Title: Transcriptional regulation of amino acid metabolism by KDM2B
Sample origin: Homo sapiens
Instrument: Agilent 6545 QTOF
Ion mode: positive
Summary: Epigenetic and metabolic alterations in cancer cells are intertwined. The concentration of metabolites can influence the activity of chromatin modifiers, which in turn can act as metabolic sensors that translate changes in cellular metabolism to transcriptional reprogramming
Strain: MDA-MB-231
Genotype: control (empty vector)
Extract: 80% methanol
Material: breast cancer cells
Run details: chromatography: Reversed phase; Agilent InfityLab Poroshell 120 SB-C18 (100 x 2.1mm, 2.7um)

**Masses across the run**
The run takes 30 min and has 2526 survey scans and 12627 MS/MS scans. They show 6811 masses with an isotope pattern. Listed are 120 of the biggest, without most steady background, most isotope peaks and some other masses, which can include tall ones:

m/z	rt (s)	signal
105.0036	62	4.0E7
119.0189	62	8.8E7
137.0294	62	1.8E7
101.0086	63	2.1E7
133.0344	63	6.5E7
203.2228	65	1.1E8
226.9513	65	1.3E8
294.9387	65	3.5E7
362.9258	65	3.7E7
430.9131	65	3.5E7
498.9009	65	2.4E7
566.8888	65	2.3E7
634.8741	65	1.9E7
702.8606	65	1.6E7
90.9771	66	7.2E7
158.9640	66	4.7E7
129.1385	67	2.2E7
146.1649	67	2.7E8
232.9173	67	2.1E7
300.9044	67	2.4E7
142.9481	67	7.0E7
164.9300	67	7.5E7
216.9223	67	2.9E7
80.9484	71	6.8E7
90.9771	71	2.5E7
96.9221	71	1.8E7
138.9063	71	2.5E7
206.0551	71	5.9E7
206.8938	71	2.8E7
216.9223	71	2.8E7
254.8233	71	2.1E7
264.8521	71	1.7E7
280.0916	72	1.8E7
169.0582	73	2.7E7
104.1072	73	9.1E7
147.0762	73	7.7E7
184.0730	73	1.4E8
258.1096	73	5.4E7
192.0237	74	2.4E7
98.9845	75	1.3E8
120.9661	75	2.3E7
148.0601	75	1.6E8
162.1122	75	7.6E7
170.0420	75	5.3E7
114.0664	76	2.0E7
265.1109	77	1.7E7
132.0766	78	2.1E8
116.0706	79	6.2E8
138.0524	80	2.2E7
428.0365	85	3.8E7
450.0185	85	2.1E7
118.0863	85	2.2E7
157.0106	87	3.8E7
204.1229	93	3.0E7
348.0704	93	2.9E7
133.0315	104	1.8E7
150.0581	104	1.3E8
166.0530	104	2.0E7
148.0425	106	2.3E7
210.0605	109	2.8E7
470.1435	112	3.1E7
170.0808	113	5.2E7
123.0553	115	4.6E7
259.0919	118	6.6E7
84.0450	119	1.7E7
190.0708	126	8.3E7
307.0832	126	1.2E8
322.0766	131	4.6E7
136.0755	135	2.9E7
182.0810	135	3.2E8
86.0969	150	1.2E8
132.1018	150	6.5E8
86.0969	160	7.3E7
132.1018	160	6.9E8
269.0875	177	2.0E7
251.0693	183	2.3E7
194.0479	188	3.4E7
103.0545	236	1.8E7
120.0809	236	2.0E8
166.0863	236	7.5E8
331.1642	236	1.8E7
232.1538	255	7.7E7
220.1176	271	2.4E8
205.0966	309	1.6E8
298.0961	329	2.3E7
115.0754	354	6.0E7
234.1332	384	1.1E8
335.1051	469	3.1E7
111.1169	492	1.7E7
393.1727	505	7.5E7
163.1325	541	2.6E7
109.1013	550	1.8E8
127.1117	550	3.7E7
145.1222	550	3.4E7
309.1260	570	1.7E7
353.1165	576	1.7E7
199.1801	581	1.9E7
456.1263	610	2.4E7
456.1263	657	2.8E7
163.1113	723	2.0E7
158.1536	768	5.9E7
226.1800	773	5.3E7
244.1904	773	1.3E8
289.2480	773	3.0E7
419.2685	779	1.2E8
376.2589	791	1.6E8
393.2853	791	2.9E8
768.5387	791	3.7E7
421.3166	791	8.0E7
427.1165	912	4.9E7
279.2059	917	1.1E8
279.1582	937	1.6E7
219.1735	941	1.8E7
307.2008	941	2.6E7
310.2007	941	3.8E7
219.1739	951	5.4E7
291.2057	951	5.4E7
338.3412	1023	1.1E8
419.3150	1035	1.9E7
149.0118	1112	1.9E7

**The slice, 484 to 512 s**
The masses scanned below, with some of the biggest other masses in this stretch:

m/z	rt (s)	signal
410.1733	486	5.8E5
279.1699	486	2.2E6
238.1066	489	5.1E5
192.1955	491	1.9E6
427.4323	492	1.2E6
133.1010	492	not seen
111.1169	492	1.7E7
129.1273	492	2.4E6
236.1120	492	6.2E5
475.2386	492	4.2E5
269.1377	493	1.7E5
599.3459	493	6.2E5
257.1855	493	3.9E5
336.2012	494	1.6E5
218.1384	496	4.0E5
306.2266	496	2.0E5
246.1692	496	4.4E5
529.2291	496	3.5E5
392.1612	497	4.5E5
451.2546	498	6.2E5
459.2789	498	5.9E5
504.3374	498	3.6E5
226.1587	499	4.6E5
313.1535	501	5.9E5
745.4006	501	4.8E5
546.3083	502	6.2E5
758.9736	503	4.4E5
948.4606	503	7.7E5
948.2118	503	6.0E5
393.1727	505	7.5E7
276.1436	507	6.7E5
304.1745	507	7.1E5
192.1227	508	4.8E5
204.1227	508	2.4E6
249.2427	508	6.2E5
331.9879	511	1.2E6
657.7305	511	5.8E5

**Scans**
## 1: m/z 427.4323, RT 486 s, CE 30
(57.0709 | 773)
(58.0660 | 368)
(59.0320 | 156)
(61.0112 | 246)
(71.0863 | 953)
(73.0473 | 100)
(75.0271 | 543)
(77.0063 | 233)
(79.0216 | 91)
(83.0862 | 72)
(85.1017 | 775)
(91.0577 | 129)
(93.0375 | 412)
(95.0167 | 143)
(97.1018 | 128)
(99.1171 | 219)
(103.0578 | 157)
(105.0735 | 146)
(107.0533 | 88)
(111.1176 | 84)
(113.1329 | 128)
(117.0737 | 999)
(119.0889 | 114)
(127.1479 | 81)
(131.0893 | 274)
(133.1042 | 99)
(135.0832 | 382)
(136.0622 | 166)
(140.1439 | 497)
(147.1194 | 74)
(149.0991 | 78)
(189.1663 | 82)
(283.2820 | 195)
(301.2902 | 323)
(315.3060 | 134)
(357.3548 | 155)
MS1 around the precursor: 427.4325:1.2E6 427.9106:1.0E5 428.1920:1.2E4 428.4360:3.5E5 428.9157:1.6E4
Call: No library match. Formula: undetermined. Fragments with one fitting formula: 140.1439 C9H18N+, 136.0622 C5H6N5+, 113.1329 C8H17+, 111.1176 C8H15+, 99.1171 C7H15+, 97.1018 C7H13+, 85.1017 C6H13+, 83.0862 C6H11+, 71.0863 C5H11+.

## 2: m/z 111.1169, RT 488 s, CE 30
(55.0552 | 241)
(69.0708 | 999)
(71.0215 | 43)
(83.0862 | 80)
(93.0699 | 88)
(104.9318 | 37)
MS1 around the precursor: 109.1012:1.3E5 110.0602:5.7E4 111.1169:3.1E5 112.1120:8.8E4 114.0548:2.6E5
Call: Composition C8H15+; not identified further. Estimated probability 1.00.
Annotated peaks: 55.0552 C4H7+ loss of C4H8 | 69.0708 C5H9+ loss of C3H6 | 83.0862 C6H11+ loss of C2H4

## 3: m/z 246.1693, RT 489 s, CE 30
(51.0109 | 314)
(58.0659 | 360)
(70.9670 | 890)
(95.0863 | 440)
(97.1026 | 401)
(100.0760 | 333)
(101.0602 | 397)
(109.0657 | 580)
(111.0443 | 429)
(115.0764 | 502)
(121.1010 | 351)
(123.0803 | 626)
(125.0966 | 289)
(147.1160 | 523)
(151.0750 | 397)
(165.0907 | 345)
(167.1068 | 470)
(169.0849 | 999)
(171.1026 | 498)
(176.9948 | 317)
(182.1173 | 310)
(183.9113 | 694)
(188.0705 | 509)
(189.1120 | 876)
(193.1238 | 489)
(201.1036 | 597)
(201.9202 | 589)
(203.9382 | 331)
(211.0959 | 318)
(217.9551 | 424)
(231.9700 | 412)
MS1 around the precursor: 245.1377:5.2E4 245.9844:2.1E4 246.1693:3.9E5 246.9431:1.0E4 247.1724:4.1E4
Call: Tentative composition C12H24NO4+. Estimated probability 0.86.
Annotated peaks: 51.0109 C3HN+• | 58.0659 C3H8N+ loss of C9H16O4 | 95.0863 C7H11+ loss of C5H13NO4 | 100.0760 C5H10NO+ loss of C7H14O3 | 101.0602 C5H9O2+ loss of C7H15NO2 | 109.0657 C7H9O+ | 111.0443 C6H7O2+ | 115.0764 C6H11O2+ loss of C6H13NO2 | 121.1010 C9H13+ | 123.0803 C8H11O+ | 125.0966 C8H13O+ loss of C4H11NO3 | 151.0750 C9H11O2+ | 165.0907 C10H13O2+ | 167.1068 C10H15O2+ | 171.1026 C9H15O3+ loss of C3H9NO | 182.1173 C10H16NO2+ | 189.1120 C9H17O4+ loss of C3H7N | 193.1238 C12H17O2+ loss of 2 H2O + NH3

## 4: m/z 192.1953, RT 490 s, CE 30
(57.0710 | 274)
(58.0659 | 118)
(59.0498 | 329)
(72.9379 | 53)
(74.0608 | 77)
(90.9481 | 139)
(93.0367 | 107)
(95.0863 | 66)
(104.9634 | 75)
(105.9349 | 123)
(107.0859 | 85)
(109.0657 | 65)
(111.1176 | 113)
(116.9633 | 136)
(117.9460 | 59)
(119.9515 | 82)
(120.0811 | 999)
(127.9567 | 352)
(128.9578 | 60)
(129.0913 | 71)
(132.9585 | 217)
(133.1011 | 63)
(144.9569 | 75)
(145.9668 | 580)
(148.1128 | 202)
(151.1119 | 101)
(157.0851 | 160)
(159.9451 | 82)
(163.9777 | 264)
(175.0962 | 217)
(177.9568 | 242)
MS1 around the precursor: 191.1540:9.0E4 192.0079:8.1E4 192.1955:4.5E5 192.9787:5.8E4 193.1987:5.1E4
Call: Likely formula C10H22O2 ([M+NH4]+, ion C10H26NO2+). Some main peaks are unassigned, so the spectrum may be mixed.

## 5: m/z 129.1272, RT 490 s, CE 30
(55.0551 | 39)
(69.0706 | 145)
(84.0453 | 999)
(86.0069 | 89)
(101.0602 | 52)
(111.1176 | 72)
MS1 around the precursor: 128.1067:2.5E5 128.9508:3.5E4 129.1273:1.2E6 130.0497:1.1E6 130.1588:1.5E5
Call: Composition C8H17O+; not identified further. Another ion of the same compound would help confirm this. Some main peaks are unassigned, so the spectrum may be mixed.

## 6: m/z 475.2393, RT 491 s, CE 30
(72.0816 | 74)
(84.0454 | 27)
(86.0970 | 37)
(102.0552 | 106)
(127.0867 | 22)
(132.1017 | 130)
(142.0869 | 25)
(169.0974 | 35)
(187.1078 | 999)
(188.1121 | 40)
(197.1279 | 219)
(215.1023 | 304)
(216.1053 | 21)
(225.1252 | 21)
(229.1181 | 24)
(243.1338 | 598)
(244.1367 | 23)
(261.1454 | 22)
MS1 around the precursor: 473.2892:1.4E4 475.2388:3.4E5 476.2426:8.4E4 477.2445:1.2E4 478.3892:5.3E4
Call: Composition C20H35N4O9+; not identified further. Estimated probability 0.98. Class: Polypeptides.
Annotated peaks: 72.0816 C4H10N+ | 102.0552 C4H8NO2+ | 132.1017 C6H14NO2+ | 187.1078 C8H15N2O3+ | 243.1338 C11H19N2O4+

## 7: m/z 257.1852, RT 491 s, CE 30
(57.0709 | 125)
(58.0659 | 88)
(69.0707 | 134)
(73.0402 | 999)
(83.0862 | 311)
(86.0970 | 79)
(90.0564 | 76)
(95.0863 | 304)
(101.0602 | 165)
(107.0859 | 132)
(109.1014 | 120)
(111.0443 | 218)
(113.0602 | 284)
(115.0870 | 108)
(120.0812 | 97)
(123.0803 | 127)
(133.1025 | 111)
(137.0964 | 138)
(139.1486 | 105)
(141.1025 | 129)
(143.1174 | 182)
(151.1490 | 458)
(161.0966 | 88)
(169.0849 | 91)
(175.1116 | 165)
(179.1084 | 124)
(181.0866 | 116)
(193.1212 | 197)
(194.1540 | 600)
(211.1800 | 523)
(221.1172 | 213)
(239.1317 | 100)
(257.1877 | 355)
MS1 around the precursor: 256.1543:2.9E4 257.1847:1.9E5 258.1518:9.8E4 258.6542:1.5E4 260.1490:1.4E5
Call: Likely formula C13H24N2O3 ([M+H]+, ion C13H25N2O3+). Estimated probability 0.83.
Annotated peaks: 57.0709 C4H9+ | 58.0659 C3H8N+ loss of C10H17NO3 | 69.0707 C5H9+ loss of C8H16N2O3 | 73.0402 C2H5N2O+ loss of C11H20O2 | 83.0862 C6H11+ loss of C7H14N2O3 | 86.0970 C5H12N+ loss of C8H13NO3 | 95.0863 C7H11+ loss of C6H14N2O3 | 101.0602 C5H9O2+ loss of C8H16N2O | 107.0859 C8H11+ loss of C5H14N2O3 | 109.1014 C8H13+ loss of C5H12N2O3 | 111.0443 C6H7O2+ loss of C7H18N2O | 113.0602 C6H9O2+ loss of C7H16N2O | 115.0870 C5H11N2O+ loss of C8H14O2 | 120.0812 C8H10N+ | 123.0803 C8H11O+ loss of C5H14N2O2 | 133.1025 C10H13+ | 137.0964 C9H13O+ loss of C4H12N2O2 | 139.1486 C10H19+ loss of C3H6N2O3 | 141.1025 C7H13N2O+ loss of C6H12O2 | 151.1490 C11H19+ loss of C2H6N2O3 | 161.0966 C11H13O+ | 175.1116 C12H15O+ | 194.1540 C12H20NO+ loss of CH5NO2 | 257.1877 C13H25N2O3+ (precursor)

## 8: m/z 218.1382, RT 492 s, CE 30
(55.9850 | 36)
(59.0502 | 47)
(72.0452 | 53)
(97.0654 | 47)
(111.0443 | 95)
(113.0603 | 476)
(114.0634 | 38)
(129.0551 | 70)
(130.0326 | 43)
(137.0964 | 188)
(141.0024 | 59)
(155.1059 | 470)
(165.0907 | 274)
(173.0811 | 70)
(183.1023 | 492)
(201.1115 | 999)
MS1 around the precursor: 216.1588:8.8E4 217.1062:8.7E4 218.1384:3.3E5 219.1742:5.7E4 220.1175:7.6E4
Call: Likely formula C10H16O4 ([M+NH4]+, ion C10H20NO4+).

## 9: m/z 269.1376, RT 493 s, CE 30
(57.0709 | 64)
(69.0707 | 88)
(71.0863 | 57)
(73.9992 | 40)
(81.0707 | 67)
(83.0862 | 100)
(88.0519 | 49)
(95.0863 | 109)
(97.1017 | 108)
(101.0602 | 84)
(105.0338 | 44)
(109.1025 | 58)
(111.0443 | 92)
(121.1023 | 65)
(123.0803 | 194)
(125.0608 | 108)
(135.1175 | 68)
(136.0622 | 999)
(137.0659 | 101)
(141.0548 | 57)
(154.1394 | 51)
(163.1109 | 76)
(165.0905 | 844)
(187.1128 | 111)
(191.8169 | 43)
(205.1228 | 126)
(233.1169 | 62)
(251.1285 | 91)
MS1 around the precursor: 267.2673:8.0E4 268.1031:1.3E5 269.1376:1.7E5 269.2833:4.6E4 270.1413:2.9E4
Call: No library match. Formula: undetermined. Precursor loses CH2O2 + H2O to 205.1228, C6H10O4 to 123.0803. Fragments with one fitting formula: 141.0548 C7H9O3+, 136.0622 C5H6N5+, 135.1175 C10H15+, 111.0443 C6H7O2+, 101.0602 C5H9O2+, 97.1017 C7H13+, 95.0863 C7H11+, 83.0862 C6H11+, 81.0707 C6H9+, 71.0863 C5H11+, 69.0707 C5H9+.

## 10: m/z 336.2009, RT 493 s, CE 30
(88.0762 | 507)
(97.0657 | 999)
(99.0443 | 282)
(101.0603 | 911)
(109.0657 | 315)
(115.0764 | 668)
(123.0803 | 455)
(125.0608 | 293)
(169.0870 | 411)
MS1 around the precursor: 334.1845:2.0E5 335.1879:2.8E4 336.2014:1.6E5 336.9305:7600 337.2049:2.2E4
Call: Composition C15H30NO7+; not identified further. Estimated probability 0.91.
Annotated peaks: 97.0657 C6H9O+ | 99.0443 C5H7O2+ | 101.0603 C5H9O2+ | 109.0657 C7H9O+ | 115.0764 C6H11O2+ | 123.0803 C8H11O+ | 125.0608 C7H9O2+ | 169.0870 C9H13O3+

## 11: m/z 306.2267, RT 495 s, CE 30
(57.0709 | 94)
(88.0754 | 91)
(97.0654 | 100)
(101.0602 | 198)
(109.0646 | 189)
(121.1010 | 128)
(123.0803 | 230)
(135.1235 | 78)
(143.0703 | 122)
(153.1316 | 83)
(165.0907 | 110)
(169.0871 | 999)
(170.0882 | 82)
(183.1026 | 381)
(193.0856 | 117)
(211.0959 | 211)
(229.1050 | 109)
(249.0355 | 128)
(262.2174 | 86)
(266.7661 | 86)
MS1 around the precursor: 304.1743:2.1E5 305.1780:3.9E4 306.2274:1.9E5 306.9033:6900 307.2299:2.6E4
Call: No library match. Formula candidates: C15H32NO5+ 0.27. Fragments with one fitting formula: 121.1010 C9H13+, 101.0602 C5H9O2+, 97.0654 C6H9O+, 88.0754 C4H10NO+.

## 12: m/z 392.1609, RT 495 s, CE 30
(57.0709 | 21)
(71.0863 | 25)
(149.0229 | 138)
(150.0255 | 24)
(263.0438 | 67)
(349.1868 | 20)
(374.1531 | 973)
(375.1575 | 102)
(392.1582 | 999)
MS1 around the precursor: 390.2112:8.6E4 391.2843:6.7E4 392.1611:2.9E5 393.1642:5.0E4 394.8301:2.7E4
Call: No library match. Formula candidates: C17H27N3NaO4S+ 0.15. Precursor loses H2O to 374.1531.

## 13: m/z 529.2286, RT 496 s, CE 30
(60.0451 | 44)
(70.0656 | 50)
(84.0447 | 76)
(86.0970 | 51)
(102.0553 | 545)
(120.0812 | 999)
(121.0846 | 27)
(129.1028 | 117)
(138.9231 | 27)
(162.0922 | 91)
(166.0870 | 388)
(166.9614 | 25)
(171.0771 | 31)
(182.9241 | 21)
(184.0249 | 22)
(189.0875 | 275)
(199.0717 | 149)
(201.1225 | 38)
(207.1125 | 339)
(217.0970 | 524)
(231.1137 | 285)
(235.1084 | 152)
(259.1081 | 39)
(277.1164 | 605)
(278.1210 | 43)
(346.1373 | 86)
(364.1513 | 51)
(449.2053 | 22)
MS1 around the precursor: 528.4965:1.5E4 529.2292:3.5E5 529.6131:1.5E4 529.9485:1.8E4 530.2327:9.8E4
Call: Likely formula C26H32N4O8 ([M+H]+, ion C26H33N4O8+). Estimated probability 0.97. Class: Polypeptides.
Chance of each structure for C26H32N4O8 [M+H]+: NC(Cc1ccccc1)C(=O)NC(CO)C(=O)NC(CCC(=O)O)C(=O)NC(Cc1ccccc1)C(=O)O (in silico) (0.07) | NC(CCC(=O)O)C(=O)NC(Cc1ccccc1)C(=O)NC(CO)C(=O)NC(Cc1ccccc1)C(=O)O (in silico) (0.04) | NC(Cc1ccccc1)C(=O)NC(CCC(=O)O)C(=O)NC(CO)C(=O)NC(Cc1ccccc1)C(=O)O (in silico) (0.03) | something else (0.86)
Annotated peaks: 60.0451 C2H6NO+ | 70.0656 C4H8N+ | 84.0447 C4H6NO+ | 86.0970 C5H12N+ | 102.0553 C4H8NO2+ | 120.0812 C8H10N+ | 129.1028 C6H13N2O+ | 162.0922 C10H12NO+ | 166.0870 C9H12NO2+ | 189.0875 C7H13N2O4+ | 199.0717 C8H11N2O4+ | 207.1125 C11H15N2O2+ | 217.0970 C12H13N2O2+ | 231.1137 C13H15N2O2+ | 235.1084 C12H15N2O3+ | 364.1513 C17H22N3O6+ loss of C9H11NO2

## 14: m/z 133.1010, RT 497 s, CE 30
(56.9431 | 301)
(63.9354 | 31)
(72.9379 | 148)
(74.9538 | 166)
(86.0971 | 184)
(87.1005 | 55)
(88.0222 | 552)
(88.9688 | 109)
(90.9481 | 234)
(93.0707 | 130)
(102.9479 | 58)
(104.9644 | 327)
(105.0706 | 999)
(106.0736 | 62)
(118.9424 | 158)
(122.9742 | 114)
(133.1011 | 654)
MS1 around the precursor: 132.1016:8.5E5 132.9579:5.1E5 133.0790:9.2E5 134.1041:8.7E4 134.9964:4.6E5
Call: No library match. Formula: undetermined. Precursor loses C2H4 to 105.0706. Fragments with one fitting formula: 105.0706 C8H9+, 93.0707 C7H9+.

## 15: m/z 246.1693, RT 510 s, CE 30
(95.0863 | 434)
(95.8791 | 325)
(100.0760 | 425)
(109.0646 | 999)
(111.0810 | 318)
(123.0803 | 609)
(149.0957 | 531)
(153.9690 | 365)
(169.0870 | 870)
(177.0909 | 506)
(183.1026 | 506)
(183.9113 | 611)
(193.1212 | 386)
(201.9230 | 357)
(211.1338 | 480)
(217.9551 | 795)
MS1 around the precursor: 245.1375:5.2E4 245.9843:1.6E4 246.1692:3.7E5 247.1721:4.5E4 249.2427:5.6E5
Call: Tentative composition C12H24NO4+. Estimated probability 0.79.
Annotated peaks: 95.0863 C7H11+ loss of C5H13NO4 | 100.0760 C5H10NO+ loss of C7H14O3 | 109.0646 C7H9O+ | 111.0810 C7H11O+ loss of C5H13NO3 | 123.0803 C8H11O+ | 149.0957 C10H13O+ | 169.0870 C9H13O3+ | 183.1026 C10H15O3+ | 211.1338 C12H19O3+ loss of H2O + NH3

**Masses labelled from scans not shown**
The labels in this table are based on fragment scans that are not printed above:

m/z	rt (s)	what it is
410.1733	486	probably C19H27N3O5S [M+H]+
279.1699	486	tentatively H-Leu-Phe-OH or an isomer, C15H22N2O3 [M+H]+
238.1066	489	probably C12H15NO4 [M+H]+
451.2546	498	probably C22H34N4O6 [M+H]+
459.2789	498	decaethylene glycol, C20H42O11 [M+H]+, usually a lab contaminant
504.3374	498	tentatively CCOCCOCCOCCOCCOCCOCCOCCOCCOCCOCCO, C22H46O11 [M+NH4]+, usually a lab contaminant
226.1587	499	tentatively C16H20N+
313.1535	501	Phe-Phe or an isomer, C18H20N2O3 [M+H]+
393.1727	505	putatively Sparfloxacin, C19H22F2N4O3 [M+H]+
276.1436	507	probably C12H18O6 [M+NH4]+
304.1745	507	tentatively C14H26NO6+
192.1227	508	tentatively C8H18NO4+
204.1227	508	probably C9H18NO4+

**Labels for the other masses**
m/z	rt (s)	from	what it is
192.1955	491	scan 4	probably C10H22O2 [M+NH4]+ (the spectrum may be mixed)
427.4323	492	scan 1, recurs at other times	not assigned (perhaps background, or a peak's tail)
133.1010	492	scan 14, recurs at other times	not assigned (perhaps background, or a peak's tail)
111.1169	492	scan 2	C8H15+
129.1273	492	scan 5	probably C8H17O+ (the spectrum may be mixed)
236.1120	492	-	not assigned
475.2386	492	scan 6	C20H35N4O9+
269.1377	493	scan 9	not assigned
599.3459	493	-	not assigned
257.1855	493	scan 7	probably C13H24N2O3 [M+H]+
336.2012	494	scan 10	C15H30NO7+
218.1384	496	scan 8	probably C10H16O4 [M+NH4]+
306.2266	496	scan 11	not assigned
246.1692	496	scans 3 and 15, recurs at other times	tentatively C12H24NO4+ (perhaps background, or a peak's tail)
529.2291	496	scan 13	probably C26H32N4O8 [M+H]+
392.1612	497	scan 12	not assigned
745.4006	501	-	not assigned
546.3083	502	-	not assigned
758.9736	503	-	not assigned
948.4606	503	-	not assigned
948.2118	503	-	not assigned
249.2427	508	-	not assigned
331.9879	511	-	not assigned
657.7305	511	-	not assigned